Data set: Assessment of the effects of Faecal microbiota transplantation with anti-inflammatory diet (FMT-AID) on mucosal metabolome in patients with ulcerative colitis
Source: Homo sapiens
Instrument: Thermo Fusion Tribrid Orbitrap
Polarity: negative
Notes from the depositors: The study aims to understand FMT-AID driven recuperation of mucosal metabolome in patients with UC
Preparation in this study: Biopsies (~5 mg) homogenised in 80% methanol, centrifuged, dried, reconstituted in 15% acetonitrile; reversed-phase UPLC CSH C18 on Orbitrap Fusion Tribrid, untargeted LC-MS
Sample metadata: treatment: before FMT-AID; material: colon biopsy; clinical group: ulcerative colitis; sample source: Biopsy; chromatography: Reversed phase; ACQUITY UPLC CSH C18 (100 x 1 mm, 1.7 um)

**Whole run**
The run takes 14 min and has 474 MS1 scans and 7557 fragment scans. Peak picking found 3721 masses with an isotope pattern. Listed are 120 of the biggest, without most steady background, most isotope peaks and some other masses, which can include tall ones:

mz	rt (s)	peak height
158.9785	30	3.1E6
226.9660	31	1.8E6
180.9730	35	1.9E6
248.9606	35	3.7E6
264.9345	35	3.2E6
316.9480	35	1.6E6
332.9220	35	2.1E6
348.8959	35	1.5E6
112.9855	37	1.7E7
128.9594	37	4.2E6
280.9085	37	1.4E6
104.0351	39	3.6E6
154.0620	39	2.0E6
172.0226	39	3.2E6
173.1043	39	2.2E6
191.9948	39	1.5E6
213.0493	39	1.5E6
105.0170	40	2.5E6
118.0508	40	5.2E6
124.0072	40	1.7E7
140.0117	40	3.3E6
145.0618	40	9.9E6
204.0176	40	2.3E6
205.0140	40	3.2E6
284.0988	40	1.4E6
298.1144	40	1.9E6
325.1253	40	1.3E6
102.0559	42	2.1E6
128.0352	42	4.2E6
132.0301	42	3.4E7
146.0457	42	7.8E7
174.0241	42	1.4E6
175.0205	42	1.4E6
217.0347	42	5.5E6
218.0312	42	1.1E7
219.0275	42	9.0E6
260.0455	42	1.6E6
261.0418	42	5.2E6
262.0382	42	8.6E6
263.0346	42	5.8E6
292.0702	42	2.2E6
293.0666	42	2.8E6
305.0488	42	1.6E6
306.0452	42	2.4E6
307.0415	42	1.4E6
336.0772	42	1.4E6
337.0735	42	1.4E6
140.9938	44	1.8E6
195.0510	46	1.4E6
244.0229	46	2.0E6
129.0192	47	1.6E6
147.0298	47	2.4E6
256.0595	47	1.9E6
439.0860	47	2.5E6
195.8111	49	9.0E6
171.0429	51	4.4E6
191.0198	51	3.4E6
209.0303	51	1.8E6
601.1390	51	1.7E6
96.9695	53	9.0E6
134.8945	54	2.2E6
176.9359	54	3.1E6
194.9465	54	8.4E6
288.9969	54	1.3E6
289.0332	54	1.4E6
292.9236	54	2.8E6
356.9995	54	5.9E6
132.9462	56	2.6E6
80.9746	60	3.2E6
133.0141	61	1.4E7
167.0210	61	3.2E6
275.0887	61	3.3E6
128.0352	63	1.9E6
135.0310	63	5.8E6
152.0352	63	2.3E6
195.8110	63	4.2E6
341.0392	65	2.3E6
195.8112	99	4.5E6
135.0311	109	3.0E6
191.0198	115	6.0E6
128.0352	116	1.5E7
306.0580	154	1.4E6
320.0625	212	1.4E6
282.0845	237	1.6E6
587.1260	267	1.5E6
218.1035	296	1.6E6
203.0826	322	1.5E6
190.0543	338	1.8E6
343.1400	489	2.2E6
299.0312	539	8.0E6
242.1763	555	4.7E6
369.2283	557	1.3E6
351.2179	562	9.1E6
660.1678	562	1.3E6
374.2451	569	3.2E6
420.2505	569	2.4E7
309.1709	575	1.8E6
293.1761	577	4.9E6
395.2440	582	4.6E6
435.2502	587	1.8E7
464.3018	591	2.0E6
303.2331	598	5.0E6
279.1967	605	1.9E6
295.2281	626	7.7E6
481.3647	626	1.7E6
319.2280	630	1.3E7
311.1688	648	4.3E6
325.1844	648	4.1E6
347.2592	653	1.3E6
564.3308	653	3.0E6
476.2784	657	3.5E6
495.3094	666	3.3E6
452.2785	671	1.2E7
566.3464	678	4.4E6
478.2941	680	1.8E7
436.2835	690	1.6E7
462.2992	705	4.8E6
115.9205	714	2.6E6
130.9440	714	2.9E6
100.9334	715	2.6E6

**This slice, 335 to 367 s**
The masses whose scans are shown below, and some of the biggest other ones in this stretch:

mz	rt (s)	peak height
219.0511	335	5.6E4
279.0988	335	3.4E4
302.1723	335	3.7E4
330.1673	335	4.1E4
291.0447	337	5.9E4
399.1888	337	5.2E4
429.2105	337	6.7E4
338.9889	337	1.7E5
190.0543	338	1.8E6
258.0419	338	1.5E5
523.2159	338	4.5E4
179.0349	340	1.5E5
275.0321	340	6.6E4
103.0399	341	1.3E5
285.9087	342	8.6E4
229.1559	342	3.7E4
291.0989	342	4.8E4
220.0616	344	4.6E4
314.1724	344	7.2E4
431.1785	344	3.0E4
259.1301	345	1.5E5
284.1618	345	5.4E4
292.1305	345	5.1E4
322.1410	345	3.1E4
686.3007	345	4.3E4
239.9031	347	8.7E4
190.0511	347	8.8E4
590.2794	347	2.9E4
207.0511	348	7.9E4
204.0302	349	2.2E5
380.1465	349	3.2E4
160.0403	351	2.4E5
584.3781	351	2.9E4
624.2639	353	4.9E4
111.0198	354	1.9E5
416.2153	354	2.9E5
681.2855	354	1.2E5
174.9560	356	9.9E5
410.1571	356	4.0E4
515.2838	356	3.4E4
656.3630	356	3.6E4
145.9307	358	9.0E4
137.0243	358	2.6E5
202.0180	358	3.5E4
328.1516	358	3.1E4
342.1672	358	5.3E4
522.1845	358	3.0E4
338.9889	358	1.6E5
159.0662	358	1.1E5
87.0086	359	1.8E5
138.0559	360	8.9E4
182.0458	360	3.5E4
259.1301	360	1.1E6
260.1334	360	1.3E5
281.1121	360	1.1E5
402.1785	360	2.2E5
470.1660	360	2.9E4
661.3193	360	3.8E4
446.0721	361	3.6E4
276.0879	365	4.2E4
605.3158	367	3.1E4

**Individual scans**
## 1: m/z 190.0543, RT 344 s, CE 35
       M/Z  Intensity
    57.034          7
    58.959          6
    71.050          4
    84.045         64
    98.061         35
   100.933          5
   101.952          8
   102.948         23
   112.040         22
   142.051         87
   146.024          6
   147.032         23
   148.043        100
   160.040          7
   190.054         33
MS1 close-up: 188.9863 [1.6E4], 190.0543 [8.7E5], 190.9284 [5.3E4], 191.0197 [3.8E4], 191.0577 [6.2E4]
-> Neutral formula C7H13NO3S ([M-H]-); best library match N-acetyl-dl-methionine, SMILES C(CSC)C(N=C(C)O)C(=O)O. Stereochemistry is not determined. Class: Carboxylic acids and derivatives.
Peak formulas, by exact mass:
71.050: C4H7O-
84.045: C4H6NO-
98.061: C5H8NO- loss of C2H4O2S
112.040: C5H6NO2- loss of C2H6OS
142.051: C6H8NO3- loss of CH4S
148.043: C5H10NO2S- loss of C2H2O
190.054: precursor

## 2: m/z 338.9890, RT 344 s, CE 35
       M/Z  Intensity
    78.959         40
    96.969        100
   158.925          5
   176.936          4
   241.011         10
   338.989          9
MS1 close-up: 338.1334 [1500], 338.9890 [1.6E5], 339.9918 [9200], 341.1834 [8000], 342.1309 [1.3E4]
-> Ion C6H13O12P2-, likely [M-H]- of C6H14O12P2; structure open.
Peak formulas, by exact mass:
78.959: O3P-
96.969: H2O4P-
241.011: C6H10O8P- loss of H3PO4
338.989: precursor

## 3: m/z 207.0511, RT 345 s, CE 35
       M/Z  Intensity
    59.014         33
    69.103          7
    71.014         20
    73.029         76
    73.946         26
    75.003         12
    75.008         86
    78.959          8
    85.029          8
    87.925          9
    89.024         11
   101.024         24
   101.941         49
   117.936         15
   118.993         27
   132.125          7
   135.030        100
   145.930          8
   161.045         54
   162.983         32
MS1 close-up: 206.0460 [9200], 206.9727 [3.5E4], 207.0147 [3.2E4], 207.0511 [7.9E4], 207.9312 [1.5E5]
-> Ion formula C7H11O7-; adduct and structure open.
Peak formulas, by exact mass:
59.014: C2H3O2-
71.014: C3H3O2-
73.029: C3H5O2-
75.008: C2H3O3-
85.029: C4H5O2-
89.024: C3H5O3-
101.024: C4H5O3-
135.030: C4H7O5- loss of C3H4O2
161.045: C6H9O5- loss of CH2O2

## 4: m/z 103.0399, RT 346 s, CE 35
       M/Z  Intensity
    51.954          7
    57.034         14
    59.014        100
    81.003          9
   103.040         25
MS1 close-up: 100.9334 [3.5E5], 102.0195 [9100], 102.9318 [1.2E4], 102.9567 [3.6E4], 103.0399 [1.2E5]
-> Ion formula C4H7O3-; adduct and structure open.
Peak formulas, by exact mass:
57.034: C3H5O- loss of CH2O2
59.014: C2H3O2- loss of C2H4O
103.040: precursor

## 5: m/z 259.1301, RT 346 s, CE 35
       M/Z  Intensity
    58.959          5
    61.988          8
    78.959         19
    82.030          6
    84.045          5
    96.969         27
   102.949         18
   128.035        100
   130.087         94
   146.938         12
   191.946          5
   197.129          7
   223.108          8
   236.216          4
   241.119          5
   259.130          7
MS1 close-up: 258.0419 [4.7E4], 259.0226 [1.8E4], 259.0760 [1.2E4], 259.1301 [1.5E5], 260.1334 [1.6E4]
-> Ion formula C11H19N2O5-; adduct and structure open. Class: Carboxylic acids and derivatives.
Peak formulas, by exact mass:
82.030: C4H4NO-
84.045: C4H6NO-
128.035: C5H6NO3-
130.087: C6H12NO2-
197.129: C10H17N2O2- loss of CH2O3
223.108: C11H15N2O3- loss of 2 H2O
241.119: C11H17N2O4- loss of H2O
259.130: precursor

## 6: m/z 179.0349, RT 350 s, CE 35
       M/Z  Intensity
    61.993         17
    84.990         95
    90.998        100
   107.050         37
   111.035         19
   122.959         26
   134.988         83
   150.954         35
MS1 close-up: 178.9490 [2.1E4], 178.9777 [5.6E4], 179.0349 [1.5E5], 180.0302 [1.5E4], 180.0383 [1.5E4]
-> Best ion formula, uncertain: C9H7O4-. Much of the strong signal is not assigned to this ion.

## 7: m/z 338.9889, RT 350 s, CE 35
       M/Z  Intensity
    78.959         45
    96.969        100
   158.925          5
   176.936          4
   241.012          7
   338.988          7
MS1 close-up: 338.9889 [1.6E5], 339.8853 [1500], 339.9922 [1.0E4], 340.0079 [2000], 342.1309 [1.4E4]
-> Ion C6H13O12P2-, likely [M-H]- of C6H14O12P2; structure open. Class: Organooxygen compounds.
Peak formulas, by exact mass:
78.959: O3P-
96.969: H2O4P-
241.012: C6H10O8P- loss of H3PO4
338.988: precursor

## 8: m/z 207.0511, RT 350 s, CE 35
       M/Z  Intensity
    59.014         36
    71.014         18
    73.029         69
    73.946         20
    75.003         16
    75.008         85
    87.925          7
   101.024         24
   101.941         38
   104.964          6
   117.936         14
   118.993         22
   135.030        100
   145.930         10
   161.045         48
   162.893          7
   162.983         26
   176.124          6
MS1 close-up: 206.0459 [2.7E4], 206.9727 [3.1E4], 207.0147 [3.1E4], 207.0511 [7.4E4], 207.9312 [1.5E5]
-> Ion formula C7H11O7-; adduct and structure open.
Peak formulas, by exact mass:
59.014: C2H3O2-
71.014: C3H3O2-
73.029: C3H5O2-
75.008: C2H3O3-
101.024: C4H5O3-
135.030: C4H7O5- loss of C3H4O2
161.045: C6H9O5- loss of CH2O2

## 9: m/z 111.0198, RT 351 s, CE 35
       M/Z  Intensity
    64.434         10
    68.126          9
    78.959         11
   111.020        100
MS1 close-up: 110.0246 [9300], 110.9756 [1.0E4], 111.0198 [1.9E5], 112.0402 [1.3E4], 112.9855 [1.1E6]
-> Best ion formula, uncertain: C4H3N2O2-. A better scan would help confirm this.

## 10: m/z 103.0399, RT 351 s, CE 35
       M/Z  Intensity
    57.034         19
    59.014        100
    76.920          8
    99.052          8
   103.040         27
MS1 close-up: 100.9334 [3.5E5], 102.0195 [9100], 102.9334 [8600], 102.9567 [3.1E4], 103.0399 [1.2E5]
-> Ion formula C4H7O3-; adduct and structure open.
Peak formulas, by exact mass:
57.034: C3H5O- loss of CH2O2
59.014: C2H3O2- loss of C2H4O
103.040: precursor

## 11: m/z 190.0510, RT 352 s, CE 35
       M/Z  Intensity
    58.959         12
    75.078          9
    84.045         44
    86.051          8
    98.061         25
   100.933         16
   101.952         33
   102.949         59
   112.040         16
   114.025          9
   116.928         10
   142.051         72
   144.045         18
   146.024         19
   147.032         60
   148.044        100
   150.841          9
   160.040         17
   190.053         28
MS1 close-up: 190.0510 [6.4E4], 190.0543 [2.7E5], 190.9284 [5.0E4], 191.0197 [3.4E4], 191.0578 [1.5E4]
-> Ion formula C10H8NO3-; adduct and structure open. The spectrum may be mixed.

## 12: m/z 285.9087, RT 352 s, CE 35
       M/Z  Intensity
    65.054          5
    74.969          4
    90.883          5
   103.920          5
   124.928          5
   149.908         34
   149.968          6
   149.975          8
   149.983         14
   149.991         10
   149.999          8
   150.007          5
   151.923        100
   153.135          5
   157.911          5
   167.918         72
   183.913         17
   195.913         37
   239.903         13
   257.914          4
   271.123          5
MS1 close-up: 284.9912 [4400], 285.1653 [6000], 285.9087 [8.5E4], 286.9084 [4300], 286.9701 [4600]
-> Likely inorganic or metal-containing ion.

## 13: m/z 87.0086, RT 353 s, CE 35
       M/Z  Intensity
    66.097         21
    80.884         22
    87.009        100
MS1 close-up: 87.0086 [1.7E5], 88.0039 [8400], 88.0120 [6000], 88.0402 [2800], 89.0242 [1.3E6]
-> Ion formula C3H3O3-; adduct and structure open. May be an in-source fragment.

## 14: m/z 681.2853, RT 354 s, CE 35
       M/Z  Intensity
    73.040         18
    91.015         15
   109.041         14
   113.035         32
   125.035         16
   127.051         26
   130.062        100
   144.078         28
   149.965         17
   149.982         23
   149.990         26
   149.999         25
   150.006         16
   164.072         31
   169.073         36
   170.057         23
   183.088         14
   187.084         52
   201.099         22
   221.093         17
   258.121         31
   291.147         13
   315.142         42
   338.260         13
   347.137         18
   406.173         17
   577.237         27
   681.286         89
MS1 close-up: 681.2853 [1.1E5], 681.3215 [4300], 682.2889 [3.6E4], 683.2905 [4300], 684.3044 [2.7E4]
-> Ion C28H41N8O12-, likely [M-H]- of C28H42N8O12; structure open. Class: Polypeptides. A better scan would help confirm this.
Peak formulas, by exact mass:
73.040: C2H5N2O-
109.041: C5H5N2O-
113.035: C4H5N2O2-
125.035: C5H5N2O2-
127.051: C5H7N2O2-
130.062: C4H8N3O2-
144.078: C5H10N3O2-
164.072: C9H10NO2-
169.073: C6H9N4O2-
170.057: C6H8N3O3-
183.088: C7H11N4O2-
187.084: C6H11N4O3-
201.099: C7H13N4O3-
221.093: C11H13N2O3-
258.121: C9H16N5O4-
291.147: C16H21NO4-•
315.142: C11H19N6O5-
347.137: C17H15N8O-
577.237: C24H33N8O9-
681.286: precursor

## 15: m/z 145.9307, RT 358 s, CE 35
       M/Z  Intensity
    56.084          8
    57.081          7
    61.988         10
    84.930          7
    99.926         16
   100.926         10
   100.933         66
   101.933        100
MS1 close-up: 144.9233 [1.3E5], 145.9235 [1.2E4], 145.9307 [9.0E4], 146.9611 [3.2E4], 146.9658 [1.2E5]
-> Likely inorganic or metal-containing ion.

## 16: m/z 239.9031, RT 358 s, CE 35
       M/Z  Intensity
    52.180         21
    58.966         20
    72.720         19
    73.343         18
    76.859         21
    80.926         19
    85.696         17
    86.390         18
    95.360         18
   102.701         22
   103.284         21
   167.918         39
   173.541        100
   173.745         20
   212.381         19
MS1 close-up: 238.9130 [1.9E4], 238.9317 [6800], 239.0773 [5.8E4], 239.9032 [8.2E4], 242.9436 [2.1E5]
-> Likely inorganic or metal-containing ion. A better scan would help confirm this.

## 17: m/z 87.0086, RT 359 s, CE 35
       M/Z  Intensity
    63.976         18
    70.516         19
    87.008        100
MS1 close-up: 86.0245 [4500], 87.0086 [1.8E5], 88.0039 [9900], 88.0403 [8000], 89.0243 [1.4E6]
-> Ion formula C3H3O3-; adduct and structure open. May be an in-source fragment.

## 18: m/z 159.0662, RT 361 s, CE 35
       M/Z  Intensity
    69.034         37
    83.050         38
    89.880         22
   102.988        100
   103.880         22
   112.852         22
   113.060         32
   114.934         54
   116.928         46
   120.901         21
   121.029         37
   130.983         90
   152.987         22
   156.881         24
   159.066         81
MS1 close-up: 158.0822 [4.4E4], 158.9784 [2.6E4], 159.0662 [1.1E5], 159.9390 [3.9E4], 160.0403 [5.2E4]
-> Best ion formula, uncertain: C7H11O4-. A better scan would help confirm this. Much of the strong signal is not assigned to this ion.

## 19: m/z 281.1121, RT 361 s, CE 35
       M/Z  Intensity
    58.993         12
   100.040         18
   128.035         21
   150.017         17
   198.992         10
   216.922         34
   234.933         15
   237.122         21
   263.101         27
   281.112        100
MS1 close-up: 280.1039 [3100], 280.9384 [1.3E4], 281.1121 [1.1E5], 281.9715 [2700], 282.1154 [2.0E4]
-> Ion formula C11H18N2NaO5-; adduct and structure open. Class: Carboxylic acids and derivatives. Another ion of the same compound would help confirm this.
Peak formulas, by exact mass:
100.040: C4H6NO2-
128.035: C5H6NO3-
150.017: C5H5NNaO3-
237.122: C10H18N2NaO3- loss of CO2
263.101: C11H16N2NaO4- loss of H2O
281.112: precursor

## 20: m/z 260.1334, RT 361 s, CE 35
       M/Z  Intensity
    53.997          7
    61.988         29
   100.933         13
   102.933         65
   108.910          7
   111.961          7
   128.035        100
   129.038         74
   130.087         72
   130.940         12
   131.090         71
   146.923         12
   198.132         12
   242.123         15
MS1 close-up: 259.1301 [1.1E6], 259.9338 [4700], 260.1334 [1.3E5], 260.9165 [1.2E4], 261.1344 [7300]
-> Ion formula C11H19N2O5-; adduct and structure open. What was isolated is the M+1 isotope of that ion.

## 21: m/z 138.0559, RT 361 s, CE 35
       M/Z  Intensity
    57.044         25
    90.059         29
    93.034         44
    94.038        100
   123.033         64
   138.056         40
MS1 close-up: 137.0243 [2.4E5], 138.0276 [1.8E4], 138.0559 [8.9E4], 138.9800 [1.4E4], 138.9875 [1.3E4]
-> Best ion formula, uncertain: C7H8NO2-. A better scan would help confirm this. Much of the strong signal is not assigned to this ion.

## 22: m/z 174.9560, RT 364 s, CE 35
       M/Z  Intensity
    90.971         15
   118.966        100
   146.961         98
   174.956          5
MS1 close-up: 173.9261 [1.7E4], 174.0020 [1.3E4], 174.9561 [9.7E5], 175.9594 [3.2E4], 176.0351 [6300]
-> Reads as calcium adduct ion (CaC3H3O6-).

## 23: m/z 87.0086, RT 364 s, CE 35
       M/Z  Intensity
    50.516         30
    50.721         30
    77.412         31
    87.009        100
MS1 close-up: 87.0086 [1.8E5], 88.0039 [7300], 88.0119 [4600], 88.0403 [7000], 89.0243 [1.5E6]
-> Ion formula C3H3O3-; adduct and structure open. May be an in-source fragment.

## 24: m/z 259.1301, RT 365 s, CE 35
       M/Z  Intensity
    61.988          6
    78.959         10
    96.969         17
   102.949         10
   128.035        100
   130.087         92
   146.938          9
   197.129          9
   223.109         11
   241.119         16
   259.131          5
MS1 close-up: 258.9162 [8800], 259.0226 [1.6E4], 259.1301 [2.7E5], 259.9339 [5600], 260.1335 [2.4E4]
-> Level 2: gamma-Glutamylleucine | C11H20N2O5 | [M-H]- | CC(C)CC(NC(=O)CCC(N)C(=O)O)C(=O)O Stereochemistry is not determined.
Peak formulas, by exact mass:
128.035: C5H6NO3-
130.087: C6H12NO2-
197.129: C10H17N2O2- loss of CH2O3
223.109: C11H15N2O3- loss of 2 H2O
241.119: C11H17N2O4- loss of H2O
259.131: precursor

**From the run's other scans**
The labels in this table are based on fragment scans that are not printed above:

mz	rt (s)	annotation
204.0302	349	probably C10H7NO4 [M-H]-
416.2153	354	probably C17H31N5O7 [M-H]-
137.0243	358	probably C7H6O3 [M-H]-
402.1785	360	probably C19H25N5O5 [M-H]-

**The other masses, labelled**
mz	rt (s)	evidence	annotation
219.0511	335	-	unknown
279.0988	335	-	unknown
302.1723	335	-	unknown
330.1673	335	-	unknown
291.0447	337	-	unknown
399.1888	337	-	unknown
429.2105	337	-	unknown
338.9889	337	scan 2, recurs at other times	probably C6H14O12P2 [M-H]- (perhaps background, or a peak's tail)
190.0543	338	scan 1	putatively N-acetyl-dl-methionine, C7H13NO3S [M-H]-
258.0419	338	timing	probably [M-H+HCOONa]- of the molecule that gives 190.0543 (putatively N-acetyl-dl-methionine)
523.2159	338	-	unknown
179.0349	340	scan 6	tentatively C9H7O4- (the spectrum may be mixed)
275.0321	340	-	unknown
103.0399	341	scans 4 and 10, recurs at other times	C4H7O3- (perhaps background, or a peak's tail)
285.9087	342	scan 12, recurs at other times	probably an inorganic or metal-containing ion (perhaps background, or a peak's tail)
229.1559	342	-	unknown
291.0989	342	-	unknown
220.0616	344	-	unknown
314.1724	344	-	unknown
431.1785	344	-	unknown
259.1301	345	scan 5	C11H19N2O5-
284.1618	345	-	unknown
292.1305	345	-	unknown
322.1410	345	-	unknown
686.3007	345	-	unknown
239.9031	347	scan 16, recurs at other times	probably an inorganic or metal-containing ion (perhaps background, or a peak's tail)
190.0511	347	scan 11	probably C10H8NO3- (the spectrum may be mixed)
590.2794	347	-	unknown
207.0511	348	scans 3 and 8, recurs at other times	C7H11O7- (perhaps background, or a peak's tail)
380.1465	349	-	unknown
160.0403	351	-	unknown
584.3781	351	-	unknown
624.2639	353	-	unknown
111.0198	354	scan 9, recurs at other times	tentatively C4H3N2O2- (perhaps background, or a peak's tail)
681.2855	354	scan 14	probably C28H42N8O12 [M-H]-
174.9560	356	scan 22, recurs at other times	probably a calcium adduct ion (perhaps background, or a peak's tail)
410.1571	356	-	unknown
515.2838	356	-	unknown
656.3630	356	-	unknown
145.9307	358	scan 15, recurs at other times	probably an inorganic or metal-containing ion (perhaps background, or a peak's tail)
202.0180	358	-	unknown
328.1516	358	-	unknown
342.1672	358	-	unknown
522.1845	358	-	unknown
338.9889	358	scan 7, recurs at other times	probably C6H14O12P2 [M-H]- (perhaps background, or a peak's tail)
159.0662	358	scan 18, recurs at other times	tentatively C7H11O4- (the spectrum may be mixed) (perhaps background, or a peak's tail)
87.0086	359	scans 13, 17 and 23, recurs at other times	probably C3H3O3- (perhaps background, or a peak's tail)
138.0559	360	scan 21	tentatively C7H8NO2- (the spectrum may be mixed)
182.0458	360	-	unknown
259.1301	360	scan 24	putatively gamma-Glutamylleucine or an isomer, C11H20N2O5 [M-H]-
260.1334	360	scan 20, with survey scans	probably an isotope peak of 259.1301
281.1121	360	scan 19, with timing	probably [M+Na-2H]- of the molecule that gives 259.1301 (putatively gamma-Glutamylleucine or an isomer)
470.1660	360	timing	probably [M-H+HCOONa]- of the molecule that gives 402.1785 (C19H25N5O5)
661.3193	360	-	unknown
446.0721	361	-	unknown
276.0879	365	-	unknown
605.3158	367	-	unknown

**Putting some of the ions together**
- At 338 s, 2 masses probably come from one molecule, putatively N-acetyl-dl-methionine (C7H13NO3S): 190.0543 [M-H]- and 258.0419 [M-H+HCOONa]-.
- At 360 s, 2 masses probably come from one molecule, putatively gamma-Glutamylleucine or an isomer (C11H20N2O5): 259.1301 [M-H]- and 281.1121 [M+Na-2H]-.
- At 360 s, 2 masses probably come from one molecule, C19H25N5O5: 402.1785 [M-H]- and 470.1660 [M-H+HCOONa]-.